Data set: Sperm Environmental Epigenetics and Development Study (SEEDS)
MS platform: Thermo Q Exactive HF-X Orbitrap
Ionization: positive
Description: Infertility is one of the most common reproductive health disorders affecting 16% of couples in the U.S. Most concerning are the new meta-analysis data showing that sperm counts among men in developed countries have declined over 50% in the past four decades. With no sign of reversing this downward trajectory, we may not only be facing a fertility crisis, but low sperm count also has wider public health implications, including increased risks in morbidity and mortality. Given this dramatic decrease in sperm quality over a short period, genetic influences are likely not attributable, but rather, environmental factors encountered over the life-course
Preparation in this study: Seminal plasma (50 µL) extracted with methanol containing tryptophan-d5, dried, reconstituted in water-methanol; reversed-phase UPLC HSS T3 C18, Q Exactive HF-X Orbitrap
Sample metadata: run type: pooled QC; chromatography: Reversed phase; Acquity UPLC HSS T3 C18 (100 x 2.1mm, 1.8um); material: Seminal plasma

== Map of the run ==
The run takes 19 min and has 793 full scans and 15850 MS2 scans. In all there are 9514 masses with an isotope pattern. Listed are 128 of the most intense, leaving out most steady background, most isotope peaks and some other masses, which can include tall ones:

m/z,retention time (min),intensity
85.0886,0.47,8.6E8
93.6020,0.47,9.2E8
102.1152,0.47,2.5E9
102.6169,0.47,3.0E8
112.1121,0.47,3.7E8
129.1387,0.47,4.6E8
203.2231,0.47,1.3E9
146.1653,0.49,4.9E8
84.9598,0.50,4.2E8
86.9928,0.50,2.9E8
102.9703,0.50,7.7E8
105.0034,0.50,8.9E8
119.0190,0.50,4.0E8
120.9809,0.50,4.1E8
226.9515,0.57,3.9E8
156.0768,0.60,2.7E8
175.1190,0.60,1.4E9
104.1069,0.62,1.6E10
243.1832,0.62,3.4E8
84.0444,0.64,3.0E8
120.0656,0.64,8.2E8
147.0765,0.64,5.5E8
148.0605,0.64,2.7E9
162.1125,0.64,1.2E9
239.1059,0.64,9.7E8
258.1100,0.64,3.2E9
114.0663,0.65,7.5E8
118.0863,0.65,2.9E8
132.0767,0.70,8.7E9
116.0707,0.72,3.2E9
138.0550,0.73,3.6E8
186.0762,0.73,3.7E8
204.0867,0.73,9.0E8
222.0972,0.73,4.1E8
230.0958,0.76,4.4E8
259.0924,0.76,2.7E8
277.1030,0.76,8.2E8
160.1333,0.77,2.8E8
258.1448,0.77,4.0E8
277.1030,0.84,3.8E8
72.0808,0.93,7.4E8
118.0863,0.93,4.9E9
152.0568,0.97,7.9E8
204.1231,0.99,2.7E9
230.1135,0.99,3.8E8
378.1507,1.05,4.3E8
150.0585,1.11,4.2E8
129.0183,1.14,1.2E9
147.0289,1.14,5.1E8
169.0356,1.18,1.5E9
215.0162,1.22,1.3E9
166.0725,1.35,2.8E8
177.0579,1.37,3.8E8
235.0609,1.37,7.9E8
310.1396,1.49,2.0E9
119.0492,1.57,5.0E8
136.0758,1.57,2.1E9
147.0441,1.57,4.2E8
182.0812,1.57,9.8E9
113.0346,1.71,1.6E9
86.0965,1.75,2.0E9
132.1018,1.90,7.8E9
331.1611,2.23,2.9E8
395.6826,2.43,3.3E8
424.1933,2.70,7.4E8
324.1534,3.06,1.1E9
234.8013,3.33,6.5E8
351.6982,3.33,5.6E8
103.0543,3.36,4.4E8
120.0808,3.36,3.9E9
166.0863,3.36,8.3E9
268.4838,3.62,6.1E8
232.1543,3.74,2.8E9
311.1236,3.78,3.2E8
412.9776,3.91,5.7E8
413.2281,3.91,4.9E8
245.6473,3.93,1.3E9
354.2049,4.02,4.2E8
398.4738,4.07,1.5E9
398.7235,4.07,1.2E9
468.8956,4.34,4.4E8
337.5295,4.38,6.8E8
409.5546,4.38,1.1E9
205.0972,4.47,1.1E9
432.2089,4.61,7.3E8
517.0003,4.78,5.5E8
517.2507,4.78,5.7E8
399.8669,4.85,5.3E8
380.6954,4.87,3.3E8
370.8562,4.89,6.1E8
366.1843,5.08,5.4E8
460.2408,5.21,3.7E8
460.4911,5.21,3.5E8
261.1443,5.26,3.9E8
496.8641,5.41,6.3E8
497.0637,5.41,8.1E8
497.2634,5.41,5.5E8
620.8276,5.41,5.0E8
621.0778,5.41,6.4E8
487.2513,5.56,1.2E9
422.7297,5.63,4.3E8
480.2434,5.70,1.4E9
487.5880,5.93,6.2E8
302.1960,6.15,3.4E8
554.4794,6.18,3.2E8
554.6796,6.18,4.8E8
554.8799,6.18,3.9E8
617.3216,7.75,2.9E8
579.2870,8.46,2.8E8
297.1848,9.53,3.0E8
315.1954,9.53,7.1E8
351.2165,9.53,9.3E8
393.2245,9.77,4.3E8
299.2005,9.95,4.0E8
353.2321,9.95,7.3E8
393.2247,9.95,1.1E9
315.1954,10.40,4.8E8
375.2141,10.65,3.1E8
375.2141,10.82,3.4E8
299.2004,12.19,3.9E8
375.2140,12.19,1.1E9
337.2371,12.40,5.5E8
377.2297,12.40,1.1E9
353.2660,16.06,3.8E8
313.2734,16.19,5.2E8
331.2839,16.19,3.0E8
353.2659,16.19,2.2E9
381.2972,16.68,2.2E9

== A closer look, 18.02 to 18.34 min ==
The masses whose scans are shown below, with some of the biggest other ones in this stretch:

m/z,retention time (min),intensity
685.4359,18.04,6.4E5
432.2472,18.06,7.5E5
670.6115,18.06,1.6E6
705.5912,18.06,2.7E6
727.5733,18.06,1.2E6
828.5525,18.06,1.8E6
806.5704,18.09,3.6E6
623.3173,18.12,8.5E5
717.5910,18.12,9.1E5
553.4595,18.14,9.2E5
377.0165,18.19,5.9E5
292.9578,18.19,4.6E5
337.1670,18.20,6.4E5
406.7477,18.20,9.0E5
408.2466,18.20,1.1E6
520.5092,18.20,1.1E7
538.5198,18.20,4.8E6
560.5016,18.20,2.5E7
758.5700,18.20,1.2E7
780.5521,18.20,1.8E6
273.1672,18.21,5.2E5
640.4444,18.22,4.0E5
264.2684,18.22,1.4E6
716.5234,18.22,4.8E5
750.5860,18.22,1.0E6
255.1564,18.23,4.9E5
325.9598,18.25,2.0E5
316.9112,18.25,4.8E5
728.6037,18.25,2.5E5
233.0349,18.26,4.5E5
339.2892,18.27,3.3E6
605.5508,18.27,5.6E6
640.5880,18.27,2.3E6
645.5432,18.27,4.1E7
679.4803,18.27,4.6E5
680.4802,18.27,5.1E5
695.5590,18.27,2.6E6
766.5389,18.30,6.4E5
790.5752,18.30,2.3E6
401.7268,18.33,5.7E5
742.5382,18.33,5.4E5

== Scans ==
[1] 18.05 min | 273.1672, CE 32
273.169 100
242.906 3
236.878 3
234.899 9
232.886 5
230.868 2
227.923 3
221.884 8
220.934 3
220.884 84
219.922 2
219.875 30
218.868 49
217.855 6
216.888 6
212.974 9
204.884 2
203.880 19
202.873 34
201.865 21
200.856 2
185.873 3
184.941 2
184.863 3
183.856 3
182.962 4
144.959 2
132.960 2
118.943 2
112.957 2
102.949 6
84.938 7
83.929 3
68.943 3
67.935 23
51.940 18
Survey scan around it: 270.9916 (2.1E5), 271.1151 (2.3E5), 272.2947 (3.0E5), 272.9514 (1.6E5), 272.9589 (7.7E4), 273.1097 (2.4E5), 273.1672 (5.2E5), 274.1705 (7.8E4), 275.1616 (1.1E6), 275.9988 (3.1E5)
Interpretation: Likely inorganic or metal-containing ion. Estimated probability 0.80.

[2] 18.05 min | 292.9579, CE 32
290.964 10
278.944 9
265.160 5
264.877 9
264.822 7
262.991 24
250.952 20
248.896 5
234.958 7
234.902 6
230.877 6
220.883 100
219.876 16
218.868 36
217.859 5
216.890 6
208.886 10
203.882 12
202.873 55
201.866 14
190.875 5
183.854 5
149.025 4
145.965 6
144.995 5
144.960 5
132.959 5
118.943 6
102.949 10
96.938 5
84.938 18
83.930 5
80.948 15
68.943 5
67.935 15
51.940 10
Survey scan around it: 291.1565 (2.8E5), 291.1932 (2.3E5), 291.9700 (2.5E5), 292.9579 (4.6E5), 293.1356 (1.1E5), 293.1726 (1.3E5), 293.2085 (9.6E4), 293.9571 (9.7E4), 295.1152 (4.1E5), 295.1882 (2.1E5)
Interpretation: Likely inorganic or metal-containing ion. Estimated probability 0.80.

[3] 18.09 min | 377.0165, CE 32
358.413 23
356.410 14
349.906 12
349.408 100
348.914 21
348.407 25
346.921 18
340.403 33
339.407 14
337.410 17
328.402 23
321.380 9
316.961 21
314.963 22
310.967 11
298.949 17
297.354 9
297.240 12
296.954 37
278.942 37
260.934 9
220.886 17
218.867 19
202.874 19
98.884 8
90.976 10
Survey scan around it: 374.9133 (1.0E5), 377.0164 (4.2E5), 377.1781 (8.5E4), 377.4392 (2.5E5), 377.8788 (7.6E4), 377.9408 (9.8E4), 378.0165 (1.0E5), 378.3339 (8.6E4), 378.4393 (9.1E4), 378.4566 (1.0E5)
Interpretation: Likely inorganic or metal-containing ion. Estimated probability 0.80.

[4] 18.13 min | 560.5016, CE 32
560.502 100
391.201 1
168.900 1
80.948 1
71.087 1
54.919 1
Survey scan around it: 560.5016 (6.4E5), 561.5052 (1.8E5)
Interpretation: The ion is C34H67NNaO3+. Another ion of the same compound would help confirm this.

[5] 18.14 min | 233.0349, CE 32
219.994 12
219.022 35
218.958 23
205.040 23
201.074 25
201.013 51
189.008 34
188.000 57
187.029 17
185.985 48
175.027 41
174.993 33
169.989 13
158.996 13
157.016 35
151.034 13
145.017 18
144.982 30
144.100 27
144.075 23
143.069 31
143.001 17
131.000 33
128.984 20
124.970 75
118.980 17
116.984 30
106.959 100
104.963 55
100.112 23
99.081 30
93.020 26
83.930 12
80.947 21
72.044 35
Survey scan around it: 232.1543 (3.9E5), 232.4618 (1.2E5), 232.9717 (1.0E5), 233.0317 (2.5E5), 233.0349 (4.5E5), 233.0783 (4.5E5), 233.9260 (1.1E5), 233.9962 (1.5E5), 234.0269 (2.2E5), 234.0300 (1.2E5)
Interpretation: Fragments with one fitting formula: 72.044 C3H6NO+. Formula: undetermined. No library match. The spectrum may be mixed.

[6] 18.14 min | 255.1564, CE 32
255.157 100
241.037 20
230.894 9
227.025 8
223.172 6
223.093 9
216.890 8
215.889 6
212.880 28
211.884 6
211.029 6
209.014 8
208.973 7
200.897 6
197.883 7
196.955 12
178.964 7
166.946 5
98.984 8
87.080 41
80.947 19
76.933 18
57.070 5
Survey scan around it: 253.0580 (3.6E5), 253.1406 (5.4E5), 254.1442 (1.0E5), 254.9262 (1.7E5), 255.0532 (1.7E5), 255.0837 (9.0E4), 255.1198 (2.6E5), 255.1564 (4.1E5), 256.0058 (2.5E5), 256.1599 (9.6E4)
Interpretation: Fragments with one fitting formula: 87.080 C5H11O+, 57.070 C4H9+. Formula: undetermined. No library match. The spectrum may be mixed.

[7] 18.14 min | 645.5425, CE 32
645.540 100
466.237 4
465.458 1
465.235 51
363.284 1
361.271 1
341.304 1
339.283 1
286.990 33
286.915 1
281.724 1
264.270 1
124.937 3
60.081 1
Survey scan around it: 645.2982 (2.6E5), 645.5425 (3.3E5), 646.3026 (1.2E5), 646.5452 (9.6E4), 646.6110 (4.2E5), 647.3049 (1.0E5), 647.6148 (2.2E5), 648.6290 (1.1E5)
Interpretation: Best ion formula, uncertain: C39H74NaO5+.

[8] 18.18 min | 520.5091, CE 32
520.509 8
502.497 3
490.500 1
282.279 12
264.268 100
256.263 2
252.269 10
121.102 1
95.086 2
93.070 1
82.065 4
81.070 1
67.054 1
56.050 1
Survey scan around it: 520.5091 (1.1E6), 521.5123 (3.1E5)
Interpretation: Cer 18:1;O2/16:0, C34H67NO3, [M+H-H2O]+; ceramide by its class-specific fragments.

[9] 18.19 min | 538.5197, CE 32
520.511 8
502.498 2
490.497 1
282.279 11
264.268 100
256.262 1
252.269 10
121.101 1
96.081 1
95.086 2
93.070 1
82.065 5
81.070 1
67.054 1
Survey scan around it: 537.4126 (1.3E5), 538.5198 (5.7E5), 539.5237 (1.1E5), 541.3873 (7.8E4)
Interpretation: Appears at about the same time as scan 8, and together they fit one molecule, C34H67NO3, as [M+H-H2O]+ there and [M+H]+ here. Level 3: Cer 18:1;O2/16:0 | C34H67NO3 | [M+H]+.

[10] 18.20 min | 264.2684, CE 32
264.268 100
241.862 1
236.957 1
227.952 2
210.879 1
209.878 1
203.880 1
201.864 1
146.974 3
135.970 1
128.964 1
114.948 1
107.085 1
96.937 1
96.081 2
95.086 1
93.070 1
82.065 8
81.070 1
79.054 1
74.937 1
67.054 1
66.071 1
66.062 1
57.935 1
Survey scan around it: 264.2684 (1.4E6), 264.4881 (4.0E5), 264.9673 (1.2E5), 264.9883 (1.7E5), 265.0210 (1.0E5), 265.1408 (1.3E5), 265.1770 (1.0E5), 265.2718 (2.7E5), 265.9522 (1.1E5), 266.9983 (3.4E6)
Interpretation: The ion is C18H34N+. May be an in-source fragment. Estimated probability 0.98.

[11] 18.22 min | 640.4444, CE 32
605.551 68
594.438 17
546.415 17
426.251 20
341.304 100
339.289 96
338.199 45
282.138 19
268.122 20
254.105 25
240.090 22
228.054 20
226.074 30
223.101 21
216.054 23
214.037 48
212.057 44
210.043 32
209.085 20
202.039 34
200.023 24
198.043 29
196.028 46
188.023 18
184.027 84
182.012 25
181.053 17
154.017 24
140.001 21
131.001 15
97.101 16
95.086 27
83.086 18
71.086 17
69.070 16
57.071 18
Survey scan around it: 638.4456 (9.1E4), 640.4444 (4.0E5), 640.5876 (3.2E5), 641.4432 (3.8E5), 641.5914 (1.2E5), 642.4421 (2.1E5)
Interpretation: Mass differences fit CH2O2 to 594.438. Fragments with one fitting formula: 97.101 C7H13+, 95.086 C7H11+, 83.086 C6H11+, 71.086 C5H11+, 69.070 C5H9+. Formula: undetermined. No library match.

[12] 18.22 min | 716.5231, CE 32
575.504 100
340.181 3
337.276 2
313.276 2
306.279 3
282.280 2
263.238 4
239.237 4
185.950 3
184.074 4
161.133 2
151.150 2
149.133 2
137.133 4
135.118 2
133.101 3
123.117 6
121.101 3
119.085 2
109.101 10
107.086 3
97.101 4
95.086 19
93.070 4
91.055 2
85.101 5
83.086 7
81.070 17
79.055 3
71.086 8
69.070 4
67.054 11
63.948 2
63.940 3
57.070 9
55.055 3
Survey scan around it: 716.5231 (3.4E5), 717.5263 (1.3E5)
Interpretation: PE 34:2, C39H74NO8P, [M+H]+; phosphatidylethanolamine by its class-specific fragments.

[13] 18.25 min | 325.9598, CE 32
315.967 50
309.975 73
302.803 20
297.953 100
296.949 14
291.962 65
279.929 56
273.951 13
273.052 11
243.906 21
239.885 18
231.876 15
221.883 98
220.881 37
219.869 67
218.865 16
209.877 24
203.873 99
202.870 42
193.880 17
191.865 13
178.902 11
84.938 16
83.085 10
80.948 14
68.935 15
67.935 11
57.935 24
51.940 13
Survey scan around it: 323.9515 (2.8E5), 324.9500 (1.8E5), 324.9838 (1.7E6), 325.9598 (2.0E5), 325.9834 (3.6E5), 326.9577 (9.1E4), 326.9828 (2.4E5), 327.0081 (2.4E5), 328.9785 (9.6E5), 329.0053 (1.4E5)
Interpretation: Likely inorganic or metal-containing ion. Estimated probability 0.65. The spectrum may be mixed.

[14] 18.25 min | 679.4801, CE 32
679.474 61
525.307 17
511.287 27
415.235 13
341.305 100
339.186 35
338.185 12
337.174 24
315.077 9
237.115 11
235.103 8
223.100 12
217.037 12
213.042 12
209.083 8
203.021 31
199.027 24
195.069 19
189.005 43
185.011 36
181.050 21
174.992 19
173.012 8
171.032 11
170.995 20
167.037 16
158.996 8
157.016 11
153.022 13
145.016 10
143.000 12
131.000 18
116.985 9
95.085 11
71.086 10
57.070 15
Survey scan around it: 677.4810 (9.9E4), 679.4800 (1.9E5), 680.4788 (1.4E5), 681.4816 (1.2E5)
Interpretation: Fragments with one fitting formula: 95.085 C7H11+, 71.086 C5H11+, 57.070 C4H9+. Formula: undetermined. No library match.

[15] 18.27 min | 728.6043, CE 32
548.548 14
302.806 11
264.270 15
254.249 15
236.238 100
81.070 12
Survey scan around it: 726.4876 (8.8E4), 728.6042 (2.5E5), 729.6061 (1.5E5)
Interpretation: Ion C42H82NO8+, likely [M+H]+ of C42H81NO8; structure open. Estimated probability 0.94. Likely class: Sphingolipids.

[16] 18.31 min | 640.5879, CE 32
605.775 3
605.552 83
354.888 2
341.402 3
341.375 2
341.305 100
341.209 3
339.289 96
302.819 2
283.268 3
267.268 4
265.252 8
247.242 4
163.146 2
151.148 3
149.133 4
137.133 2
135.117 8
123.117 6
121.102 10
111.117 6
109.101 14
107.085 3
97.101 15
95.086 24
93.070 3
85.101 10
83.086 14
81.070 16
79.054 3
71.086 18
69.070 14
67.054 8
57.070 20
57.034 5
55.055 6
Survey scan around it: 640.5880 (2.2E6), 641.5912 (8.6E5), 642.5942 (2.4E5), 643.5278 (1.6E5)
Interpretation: Fragments are those of a diacylglycerol. Mass fits DG 18:0_18:1, C39H74O5, as [M+NH4]+. Double-bond positions are not determined.

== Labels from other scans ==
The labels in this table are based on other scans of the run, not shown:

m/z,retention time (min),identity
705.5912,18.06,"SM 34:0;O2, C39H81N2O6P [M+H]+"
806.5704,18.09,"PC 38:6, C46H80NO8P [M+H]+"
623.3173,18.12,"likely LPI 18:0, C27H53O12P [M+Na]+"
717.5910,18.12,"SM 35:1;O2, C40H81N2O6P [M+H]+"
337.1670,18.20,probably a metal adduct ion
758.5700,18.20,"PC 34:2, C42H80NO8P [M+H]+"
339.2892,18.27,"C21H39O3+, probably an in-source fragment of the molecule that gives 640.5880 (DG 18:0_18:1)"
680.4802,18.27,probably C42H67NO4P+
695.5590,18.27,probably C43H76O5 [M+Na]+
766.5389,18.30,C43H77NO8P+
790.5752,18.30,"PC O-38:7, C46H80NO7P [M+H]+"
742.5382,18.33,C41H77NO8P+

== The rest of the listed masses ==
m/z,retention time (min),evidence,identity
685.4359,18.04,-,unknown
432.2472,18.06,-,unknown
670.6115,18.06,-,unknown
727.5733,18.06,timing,probably [M+Na]+ of the molecule that gives 705.5912 (SM 34:0;O2)
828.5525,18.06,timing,probably [M+Na]+ of the molecule that gives 806.5704 (PC 38:6)
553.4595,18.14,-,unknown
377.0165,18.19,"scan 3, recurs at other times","probably an inorganic or metal-containing ion (perhaps background, or a peak's tail)"
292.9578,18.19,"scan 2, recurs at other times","probably an inorganic or metal-containing ion (perhaps background, or a peak's tail)"
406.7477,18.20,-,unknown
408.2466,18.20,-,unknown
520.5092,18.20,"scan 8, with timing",probably [M+H-H2O]+ of the molecule that gives 538.5198 (Cer 18:1;O2/16:0)
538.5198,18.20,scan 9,"Cer 18:1;O2/16:0, C34H67NO3 [M+H]+"
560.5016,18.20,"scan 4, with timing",probably [M+Na]+ of the molecule that gives 538.5198 (Cer 18:1;O2/16:0)
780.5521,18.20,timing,probably [M+Na]+ of the molecule that gives 758.5700 (PC 34:2)
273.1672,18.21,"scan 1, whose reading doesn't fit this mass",unknown
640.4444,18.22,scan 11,unknown
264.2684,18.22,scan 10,probably C18H34N+
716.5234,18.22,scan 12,"PE 34:2, C39H74NO8P [M+H]+"
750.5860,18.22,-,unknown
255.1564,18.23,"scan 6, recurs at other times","unknown (perhaps background, or a peak's tail)"
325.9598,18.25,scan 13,probably an inorganic or metal-containing ion
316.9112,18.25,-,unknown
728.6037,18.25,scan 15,probably C42H81NO8 [M+H]+
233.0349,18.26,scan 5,unknown
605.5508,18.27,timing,probably [M+H-H2O]+ of the molecule that gives 640.5880 (DG 18:0_18:1)
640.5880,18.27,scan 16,"DG 18:0_18:1, C39H74O5 [M+NH4]+"
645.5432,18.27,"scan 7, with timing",probably [M+Na]+ of the molecule that gives 640.5880 (DG 18:0_18:1)
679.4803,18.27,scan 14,unknown
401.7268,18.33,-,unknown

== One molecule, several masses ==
- At 18.06 min, 2 masses probably come from one molecule, SM 34:0;O2 (C39H81N2O6P): 705.5912 [M+H]+ and 727.5733 [M+Na]+.
- At 18.09 min, 2 masses probably come from one molecule, PC 38:6 (C46H80NO8P): 806.5704 [M+H]+ and 828.5525 [M+Na]+.
- At 18.20 min, 3 masses probably come from one molecule, Cer 18:1;O2/16:0 (C34H67NO3): 538.5198 [M+H]+, 560.5016 [M+Na]+ and 520.5092 [M+H-H2O]+.
- At 18.20 min, 2 masses probably come from one molecule, PC 34:2 (C42H80NO8P): 758.5700 [M+H]+ and 780.5521 [M+Na]+.
- At 18.27 min, 4 masses probably come from one molecule, DG 18:0_18:1 (C39H74O5): 640.5880 [M+NH4]+, 645.5432 [M+Na]+, 605.5508 [M+H-H2O]+ and 339.2892 fragment.